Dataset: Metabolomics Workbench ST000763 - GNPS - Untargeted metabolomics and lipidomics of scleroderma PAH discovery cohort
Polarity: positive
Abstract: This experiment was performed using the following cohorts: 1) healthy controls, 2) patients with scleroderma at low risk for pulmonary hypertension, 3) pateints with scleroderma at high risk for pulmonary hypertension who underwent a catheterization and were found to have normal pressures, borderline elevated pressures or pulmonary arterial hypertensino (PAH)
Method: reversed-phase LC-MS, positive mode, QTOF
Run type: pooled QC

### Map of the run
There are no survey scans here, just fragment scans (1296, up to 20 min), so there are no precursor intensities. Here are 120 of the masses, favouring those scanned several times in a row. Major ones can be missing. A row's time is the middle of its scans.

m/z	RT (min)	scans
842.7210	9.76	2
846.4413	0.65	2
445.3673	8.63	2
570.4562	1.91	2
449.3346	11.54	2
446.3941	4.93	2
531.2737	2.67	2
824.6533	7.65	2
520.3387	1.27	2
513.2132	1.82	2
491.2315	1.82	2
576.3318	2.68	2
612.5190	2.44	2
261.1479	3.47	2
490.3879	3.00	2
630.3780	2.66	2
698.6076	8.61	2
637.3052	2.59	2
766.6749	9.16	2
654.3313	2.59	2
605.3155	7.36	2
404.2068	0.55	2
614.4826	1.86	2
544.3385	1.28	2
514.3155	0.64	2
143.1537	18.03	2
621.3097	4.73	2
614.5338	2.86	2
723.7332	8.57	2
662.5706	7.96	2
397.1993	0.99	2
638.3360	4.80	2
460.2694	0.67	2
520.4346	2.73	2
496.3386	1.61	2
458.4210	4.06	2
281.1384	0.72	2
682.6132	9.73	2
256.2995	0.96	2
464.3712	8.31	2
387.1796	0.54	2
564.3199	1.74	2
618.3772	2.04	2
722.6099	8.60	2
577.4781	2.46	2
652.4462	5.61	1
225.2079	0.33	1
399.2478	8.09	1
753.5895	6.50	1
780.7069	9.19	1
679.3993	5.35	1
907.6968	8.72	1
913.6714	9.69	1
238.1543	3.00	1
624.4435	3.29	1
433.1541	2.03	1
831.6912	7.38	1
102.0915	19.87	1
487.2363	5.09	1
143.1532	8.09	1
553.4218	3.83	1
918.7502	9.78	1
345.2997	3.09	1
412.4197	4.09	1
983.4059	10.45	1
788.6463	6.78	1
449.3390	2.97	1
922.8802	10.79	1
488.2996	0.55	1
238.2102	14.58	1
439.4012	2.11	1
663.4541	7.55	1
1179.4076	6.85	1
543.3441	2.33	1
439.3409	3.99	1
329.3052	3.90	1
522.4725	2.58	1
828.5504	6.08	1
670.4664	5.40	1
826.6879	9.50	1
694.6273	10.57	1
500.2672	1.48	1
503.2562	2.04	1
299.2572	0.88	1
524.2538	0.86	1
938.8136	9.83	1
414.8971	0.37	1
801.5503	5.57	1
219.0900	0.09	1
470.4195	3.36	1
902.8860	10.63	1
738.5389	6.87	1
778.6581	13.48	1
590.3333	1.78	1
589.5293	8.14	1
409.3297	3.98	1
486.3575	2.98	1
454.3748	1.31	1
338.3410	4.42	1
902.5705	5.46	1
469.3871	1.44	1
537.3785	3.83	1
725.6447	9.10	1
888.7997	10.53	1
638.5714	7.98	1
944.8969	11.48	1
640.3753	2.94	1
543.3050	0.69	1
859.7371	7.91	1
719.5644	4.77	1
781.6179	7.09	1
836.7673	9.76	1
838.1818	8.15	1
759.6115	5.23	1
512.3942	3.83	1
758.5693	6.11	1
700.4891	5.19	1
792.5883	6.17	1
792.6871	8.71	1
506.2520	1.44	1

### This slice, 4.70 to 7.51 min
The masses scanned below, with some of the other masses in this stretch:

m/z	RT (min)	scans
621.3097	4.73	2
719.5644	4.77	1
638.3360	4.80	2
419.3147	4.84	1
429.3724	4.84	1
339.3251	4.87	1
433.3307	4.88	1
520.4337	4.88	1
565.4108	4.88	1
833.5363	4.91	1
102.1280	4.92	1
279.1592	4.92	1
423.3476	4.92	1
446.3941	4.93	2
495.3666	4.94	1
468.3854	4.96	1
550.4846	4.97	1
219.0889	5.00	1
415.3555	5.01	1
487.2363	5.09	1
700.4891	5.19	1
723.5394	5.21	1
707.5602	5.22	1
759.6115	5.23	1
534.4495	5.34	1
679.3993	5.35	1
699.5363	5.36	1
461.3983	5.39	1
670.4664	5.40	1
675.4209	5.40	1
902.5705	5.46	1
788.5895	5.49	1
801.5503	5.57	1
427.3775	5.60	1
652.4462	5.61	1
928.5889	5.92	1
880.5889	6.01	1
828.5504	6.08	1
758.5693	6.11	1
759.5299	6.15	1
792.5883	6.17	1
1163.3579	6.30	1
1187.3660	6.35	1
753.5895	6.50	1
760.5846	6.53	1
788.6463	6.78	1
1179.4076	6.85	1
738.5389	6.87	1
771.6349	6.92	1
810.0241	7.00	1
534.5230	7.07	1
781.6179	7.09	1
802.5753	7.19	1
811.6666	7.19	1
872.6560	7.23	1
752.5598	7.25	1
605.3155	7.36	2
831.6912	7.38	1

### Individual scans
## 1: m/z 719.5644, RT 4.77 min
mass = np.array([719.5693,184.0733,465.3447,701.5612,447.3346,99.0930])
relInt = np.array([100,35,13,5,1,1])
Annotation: Likely formula C39H79N2O7P ([M+H]+, ion C39H80N2O7P+). (p = 0.92).
Peak assignments: 719.5693: precursor; 701.5612: C39H78N2O6P+ (H2O lost); 465.3447: C23H50N2O5P+; 184.0733: C5H15NO4P+

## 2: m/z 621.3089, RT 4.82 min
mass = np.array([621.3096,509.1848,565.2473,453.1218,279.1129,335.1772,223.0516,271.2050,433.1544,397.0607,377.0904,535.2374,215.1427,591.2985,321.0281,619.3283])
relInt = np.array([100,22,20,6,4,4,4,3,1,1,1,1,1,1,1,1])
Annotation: Likely formula C33H50O7P2 ([M+H]+, ion C33H51O7P2+). (p = 0.92).
Peak assignments: 621.3096: precursor; 565.2473: C29H43O7P2+ (C4H8 lost); 535.2374: C28H41O6P2+ (C5H10O lost); 509.1848: C25H35O7P2+; 453.1218: C21H27O7P2+; 433.1544: C19H31O7P2+; 397.0607: C17H19O7P2+; 377.0904: C15H23O7P2+; 271.2050: C19H27O+; 223.0516: C11H12O3P+; 215.1427: C15H19O+

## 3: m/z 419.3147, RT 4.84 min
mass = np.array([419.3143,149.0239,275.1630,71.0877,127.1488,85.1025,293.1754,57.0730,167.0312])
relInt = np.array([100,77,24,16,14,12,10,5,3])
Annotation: [M+H]+ of C26H42O4; probably Diisononyl phthalate, CC(C)CCCCCCOC(=O)c1ccccc1C(=O)OCCCCCCC(C)C or a near isomer. (p = 0.76).
Peak assignments: 419.3143: precursor; 293.1754: C17H25O4+; 275.1630: C17H23O3+; 149.0239: C8H5O3+; 127.1488: C9H19+

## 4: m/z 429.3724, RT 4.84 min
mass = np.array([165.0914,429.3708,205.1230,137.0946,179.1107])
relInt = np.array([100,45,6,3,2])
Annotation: Likely formula C29H48O2 ([M+H]+, ion C29H49O2+). (p = 0.84).
Peak assignments: 429.3708: precursor; 205.1230: C13H17O2+; 165.0914: C10H13O2+
Structure candidates for C29H48O2 [M+H]+, most likely first: Cc1c(C)c2c(c(C)c1O)CCC(C)(C=CCC(C)CCCC(C)CCCC(C)C)O2, p=19%; Cc1c(C)c2c(c(C)c1O)CCC(C)(CCCC(C)CCCC(C)CCC1CC1C)O2, p=5%; C=C(C)C(CCC(C)CCCC(C)C)CCC1(C)CCc2c(C)c(O)c(C)c(C)c2O1, p=4%; CCCCCCCCCCCCCC=CCC1(C)CCc2c(C)c(O)c(C)c(C)c2O1, p=3%; other, p=69%

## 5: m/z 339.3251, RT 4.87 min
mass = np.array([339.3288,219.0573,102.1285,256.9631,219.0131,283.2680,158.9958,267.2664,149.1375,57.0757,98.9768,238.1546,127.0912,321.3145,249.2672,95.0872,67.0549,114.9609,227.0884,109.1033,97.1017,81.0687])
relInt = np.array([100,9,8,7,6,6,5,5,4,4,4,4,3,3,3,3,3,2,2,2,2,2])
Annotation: Precursor loses H2O to 321.3145. By mass alone: 102.1285 C6H16N+, 97.1017 C7H13+, 67.0549 C5H7+.

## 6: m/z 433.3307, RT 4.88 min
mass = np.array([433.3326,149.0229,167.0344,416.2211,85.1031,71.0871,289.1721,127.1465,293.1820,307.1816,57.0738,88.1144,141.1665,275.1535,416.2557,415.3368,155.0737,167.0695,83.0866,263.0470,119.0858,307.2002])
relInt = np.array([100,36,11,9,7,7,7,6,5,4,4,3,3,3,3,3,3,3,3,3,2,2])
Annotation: Composition C27H45O4+; not identified further. A better scan would help confirm this.

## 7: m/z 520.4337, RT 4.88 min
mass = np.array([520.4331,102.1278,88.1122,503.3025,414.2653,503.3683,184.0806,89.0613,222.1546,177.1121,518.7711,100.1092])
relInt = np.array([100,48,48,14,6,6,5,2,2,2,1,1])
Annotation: Tentative formulas, best first: C32H58NO4+, score 0.22. By mass alone: 102.1278 C6H16N+, 88.1122 C5H14N+.

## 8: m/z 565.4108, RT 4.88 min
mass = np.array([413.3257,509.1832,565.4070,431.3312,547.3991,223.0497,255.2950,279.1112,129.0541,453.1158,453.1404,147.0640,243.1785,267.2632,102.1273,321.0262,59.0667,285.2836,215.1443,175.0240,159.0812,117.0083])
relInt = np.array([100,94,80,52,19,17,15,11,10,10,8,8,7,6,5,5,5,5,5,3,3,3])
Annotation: Precursor loses H2O to 547.3991. By mass alone: 102.1273 C6H16N+.

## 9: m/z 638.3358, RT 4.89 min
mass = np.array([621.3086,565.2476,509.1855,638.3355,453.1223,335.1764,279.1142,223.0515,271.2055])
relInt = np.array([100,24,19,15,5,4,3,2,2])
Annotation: Comes out with scan 2, and the two masses fit one molecule, C33H50O7P2, as [M+H]+ there and [M+NH4]+ here. So this ion is probably C33H54NO7P2+.
Peak assignments: 638.3355: precursor; 621.3086: C33H51O7P2+ (NH3 lost); 565.2476: C29H43O7P2+ (C4H11N lost); 509.1855: C25H35O7P2+; 453.1223: C21H27O7P2+
Structure candidates for C33H50O7P2 [M+NH4]+, most likely first: CC(C)(C)c1ccc(OP2OCC3(CO2)COP(=O)(Oc2ccc(C(C)(C)C)cc2C(C)(C)C)OC3)c(C(C)(C)C)c1, p=39%; other, p=61%

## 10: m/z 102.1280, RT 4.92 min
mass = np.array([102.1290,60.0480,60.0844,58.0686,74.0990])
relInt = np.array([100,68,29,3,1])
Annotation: Ion formula probably C6H16N+.

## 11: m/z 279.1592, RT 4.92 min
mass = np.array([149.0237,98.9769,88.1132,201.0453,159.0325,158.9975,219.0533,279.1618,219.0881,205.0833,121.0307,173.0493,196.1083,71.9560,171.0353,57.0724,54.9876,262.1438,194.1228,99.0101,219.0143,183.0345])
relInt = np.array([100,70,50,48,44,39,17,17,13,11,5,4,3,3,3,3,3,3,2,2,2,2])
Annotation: Probably not a sample metabolite as such: calcium adduct ion, CaC10H27N2O4+. (p = 0.73)

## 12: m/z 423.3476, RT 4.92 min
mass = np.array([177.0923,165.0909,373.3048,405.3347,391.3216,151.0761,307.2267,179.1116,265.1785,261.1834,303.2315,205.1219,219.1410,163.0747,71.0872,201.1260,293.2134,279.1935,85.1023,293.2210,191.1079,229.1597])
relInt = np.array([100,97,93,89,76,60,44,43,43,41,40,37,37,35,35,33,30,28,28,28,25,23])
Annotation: Precursor loses CH4O to 391.3216. By mass alone: 85.1023 C6H13+.

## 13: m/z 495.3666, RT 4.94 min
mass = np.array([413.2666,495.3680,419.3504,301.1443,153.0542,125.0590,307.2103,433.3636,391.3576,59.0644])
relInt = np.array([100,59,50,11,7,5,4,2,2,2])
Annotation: Ion formula probably C29H51O6+. Another ion of the same compound would help confirm this.

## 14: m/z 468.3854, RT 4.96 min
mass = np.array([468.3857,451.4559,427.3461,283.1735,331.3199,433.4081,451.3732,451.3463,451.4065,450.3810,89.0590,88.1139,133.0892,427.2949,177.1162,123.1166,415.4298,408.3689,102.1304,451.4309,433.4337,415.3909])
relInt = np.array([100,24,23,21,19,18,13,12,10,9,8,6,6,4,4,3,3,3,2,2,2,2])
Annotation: By mass alone: 123.1166 C9H15+, 89.0590 C4H9O2+.

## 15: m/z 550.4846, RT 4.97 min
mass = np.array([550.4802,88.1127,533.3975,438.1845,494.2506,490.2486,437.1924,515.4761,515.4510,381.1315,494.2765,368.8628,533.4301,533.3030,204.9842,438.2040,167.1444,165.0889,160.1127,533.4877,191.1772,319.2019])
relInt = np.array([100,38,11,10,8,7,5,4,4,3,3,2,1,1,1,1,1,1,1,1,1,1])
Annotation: Precursor loses H2O + NH3 to 515.4510. By mass alone: 88.1127 C5H14N+.

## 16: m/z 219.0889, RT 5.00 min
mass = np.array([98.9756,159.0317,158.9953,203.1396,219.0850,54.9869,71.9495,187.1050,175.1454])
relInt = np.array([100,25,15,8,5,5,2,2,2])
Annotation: Likely metal adduct ion. (p = 0.71)

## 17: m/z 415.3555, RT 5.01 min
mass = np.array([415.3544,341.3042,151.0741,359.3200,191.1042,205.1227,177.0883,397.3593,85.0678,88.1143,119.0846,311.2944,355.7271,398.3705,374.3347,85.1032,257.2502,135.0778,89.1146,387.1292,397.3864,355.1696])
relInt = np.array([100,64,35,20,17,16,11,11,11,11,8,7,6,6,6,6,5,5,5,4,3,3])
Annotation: Ion formula probably C28H47O2+. A better scan would help confirm this.

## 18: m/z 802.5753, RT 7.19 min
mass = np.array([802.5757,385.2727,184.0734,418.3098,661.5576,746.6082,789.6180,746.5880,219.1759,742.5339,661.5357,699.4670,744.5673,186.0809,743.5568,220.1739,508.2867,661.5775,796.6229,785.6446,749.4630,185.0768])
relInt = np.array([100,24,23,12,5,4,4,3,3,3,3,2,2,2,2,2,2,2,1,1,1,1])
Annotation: Composition C47H81NO7P+; not identified further. (p = 0.99).
Peak assignments: 802.5757: precursor; 746.5880: C45H81NO5P+ (C2O2 lost); 744.5673: C45H79NO5P+ (C2H2O2 lost); 742.5339: C45H75O6P+•; 661.5576: C45H73O3+; 219.1759: C15H23O+; 184.0734: C5H15NO4P+

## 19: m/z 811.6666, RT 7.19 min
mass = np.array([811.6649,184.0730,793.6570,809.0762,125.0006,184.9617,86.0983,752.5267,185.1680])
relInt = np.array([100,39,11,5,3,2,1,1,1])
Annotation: sphingomyelin; SM 42:3;O2; C47H91N2O6P; [M+H]+.
Peak assignments: 811.6649: precursor; 793.6570: C47H90N2O5P+ (H2O lost); 184.0730: C5H15NO4P+; 125.0006: C2H6O4P+

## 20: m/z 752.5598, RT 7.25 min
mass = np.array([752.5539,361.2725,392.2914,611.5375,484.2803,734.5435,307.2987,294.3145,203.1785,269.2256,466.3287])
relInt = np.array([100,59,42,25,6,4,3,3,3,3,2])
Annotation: Lipid PE O-38:5 (C43H78NO7P, [M+H]+); chains and positions are not fixed. (p = 0.99).
Peak assignments: 752.5539: precursor; 734.5435: C43H77NO6P+ (H2O lost); 611.5375: C41H71O3+; 484.2803: C25H43NO6P+; 392.2914: C20H43NO4P+; 361.2725: C23H37O3+; 307.2987: C21H39O+; 294.3145: C20H40N+; 269.2256: C20H29+; 203.1785: C15H23+

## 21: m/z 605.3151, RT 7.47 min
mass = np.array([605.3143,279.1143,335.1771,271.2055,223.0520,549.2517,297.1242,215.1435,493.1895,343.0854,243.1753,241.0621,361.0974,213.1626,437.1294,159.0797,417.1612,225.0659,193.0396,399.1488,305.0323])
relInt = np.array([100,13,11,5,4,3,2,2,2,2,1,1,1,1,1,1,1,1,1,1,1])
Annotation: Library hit: Bis (2,4-di-tert-butylphenyl) pentaerythritol diphosphite; C33H50O6P2; [M+H]+; CC(C)(C)c1cc(C(C)(C)C)ccc1OP1OCC2(CO1)COP(Oc1ccc(C(C)(C)C)cc1C(C)(C)C)OC2.
Peak assignments: 605.3143: precursor; 271.2055: C19H27O+; 243.1753: C17H23O+; 223.0520: C11H12O3P+; 215.1435: C15H19O+; 213.1626: C16H21+; 159.0797: C11H11O+

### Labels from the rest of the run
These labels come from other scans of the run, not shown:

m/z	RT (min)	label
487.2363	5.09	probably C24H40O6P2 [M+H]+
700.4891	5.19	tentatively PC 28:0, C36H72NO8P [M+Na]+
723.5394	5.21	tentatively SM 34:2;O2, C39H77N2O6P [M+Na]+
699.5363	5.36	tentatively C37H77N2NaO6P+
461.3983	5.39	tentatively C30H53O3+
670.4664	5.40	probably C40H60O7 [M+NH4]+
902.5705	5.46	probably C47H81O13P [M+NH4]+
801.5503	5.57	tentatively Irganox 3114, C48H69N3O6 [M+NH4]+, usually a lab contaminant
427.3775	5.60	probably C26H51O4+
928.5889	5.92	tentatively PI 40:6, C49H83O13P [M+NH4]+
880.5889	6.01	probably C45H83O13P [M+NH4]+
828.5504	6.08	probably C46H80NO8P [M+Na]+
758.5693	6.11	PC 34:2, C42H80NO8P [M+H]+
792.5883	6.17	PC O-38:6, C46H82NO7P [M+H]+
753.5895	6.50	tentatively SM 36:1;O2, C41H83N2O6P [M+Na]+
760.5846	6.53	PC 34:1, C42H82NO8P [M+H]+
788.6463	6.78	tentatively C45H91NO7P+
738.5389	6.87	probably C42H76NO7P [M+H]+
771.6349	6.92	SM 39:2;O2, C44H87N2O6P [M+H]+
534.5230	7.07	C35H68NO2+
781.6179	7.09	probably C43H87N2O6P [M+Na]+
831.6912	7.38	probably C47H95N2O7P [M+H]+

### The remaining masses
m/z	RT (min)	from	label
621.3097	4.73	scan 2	probably C33H50O7P2 [M+H]+
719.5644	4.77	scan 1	probably C39H79N2O7P [M+H]+
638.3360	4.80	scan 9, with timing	probably [M+NH4]+ of the molecule that gives 621.3097 (C33H50O7P2)
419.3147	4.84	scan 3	likely Diisononyl phthalate or an isomer, C26H42O4 [M+H]+, usually a lab contaminant
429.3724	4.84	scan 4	probably C29H48O2 [M+H]+
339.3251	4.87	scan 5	no label
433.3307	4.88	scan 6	probably C27H45O4+
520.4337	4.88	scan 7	no label
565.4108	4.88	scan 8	no label
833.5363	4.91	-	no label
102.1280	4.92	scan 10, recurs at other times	tentatively C6H16N+ (perhaps background, or a peak's tail)
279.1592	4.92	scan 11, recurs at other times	probably a calcium adduct ion (perhaps background, or a peak's tail)
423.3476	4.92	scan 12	no label
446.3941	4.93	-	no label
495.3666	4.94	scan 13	tentatively C29H51O6+
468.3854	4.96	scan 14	no label
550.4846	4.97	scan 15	no label
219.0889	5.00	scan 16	probably a metal adduct ion
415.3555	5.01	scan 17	tentatively C28H47O2+
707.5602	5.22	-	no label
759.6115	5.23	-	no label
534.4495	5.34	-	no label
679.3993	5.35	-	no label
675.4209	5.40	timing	probably [M+Na]+ of the molecule that gives 670.4664 (C40H60O7)
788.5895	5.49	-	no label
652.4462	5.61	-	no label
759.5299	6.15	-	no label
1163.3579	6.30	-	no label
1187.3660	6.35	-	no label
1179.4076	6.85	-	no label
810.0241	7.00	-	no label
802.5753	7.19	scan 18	C47H81NO7P+
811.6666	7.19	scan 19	SM 42:3;O2, C47H91N2O6P [M+H]+
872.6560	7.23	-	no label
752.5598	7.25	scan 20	PE O-38:5, C43H78NO7P [M+H]+
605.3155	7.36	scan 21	putatively Bis (2,4-di-tert-butylphenyl) pentaerythritol diphosphite, C33H50O6P2 [M+H]+, usually a lab contaminant

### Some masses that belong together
- At 4.73 min, 2 masses probably come from one molecule, C33H50O7P2: 621.3097 [M+H]+ and 638.3360 [M+NH4]+.
- At 5.40 min, 2 masses probably come from one molecule, C40H60O7: 670.4664 [M+NH4]+ and 675.4209 [M+Na]+.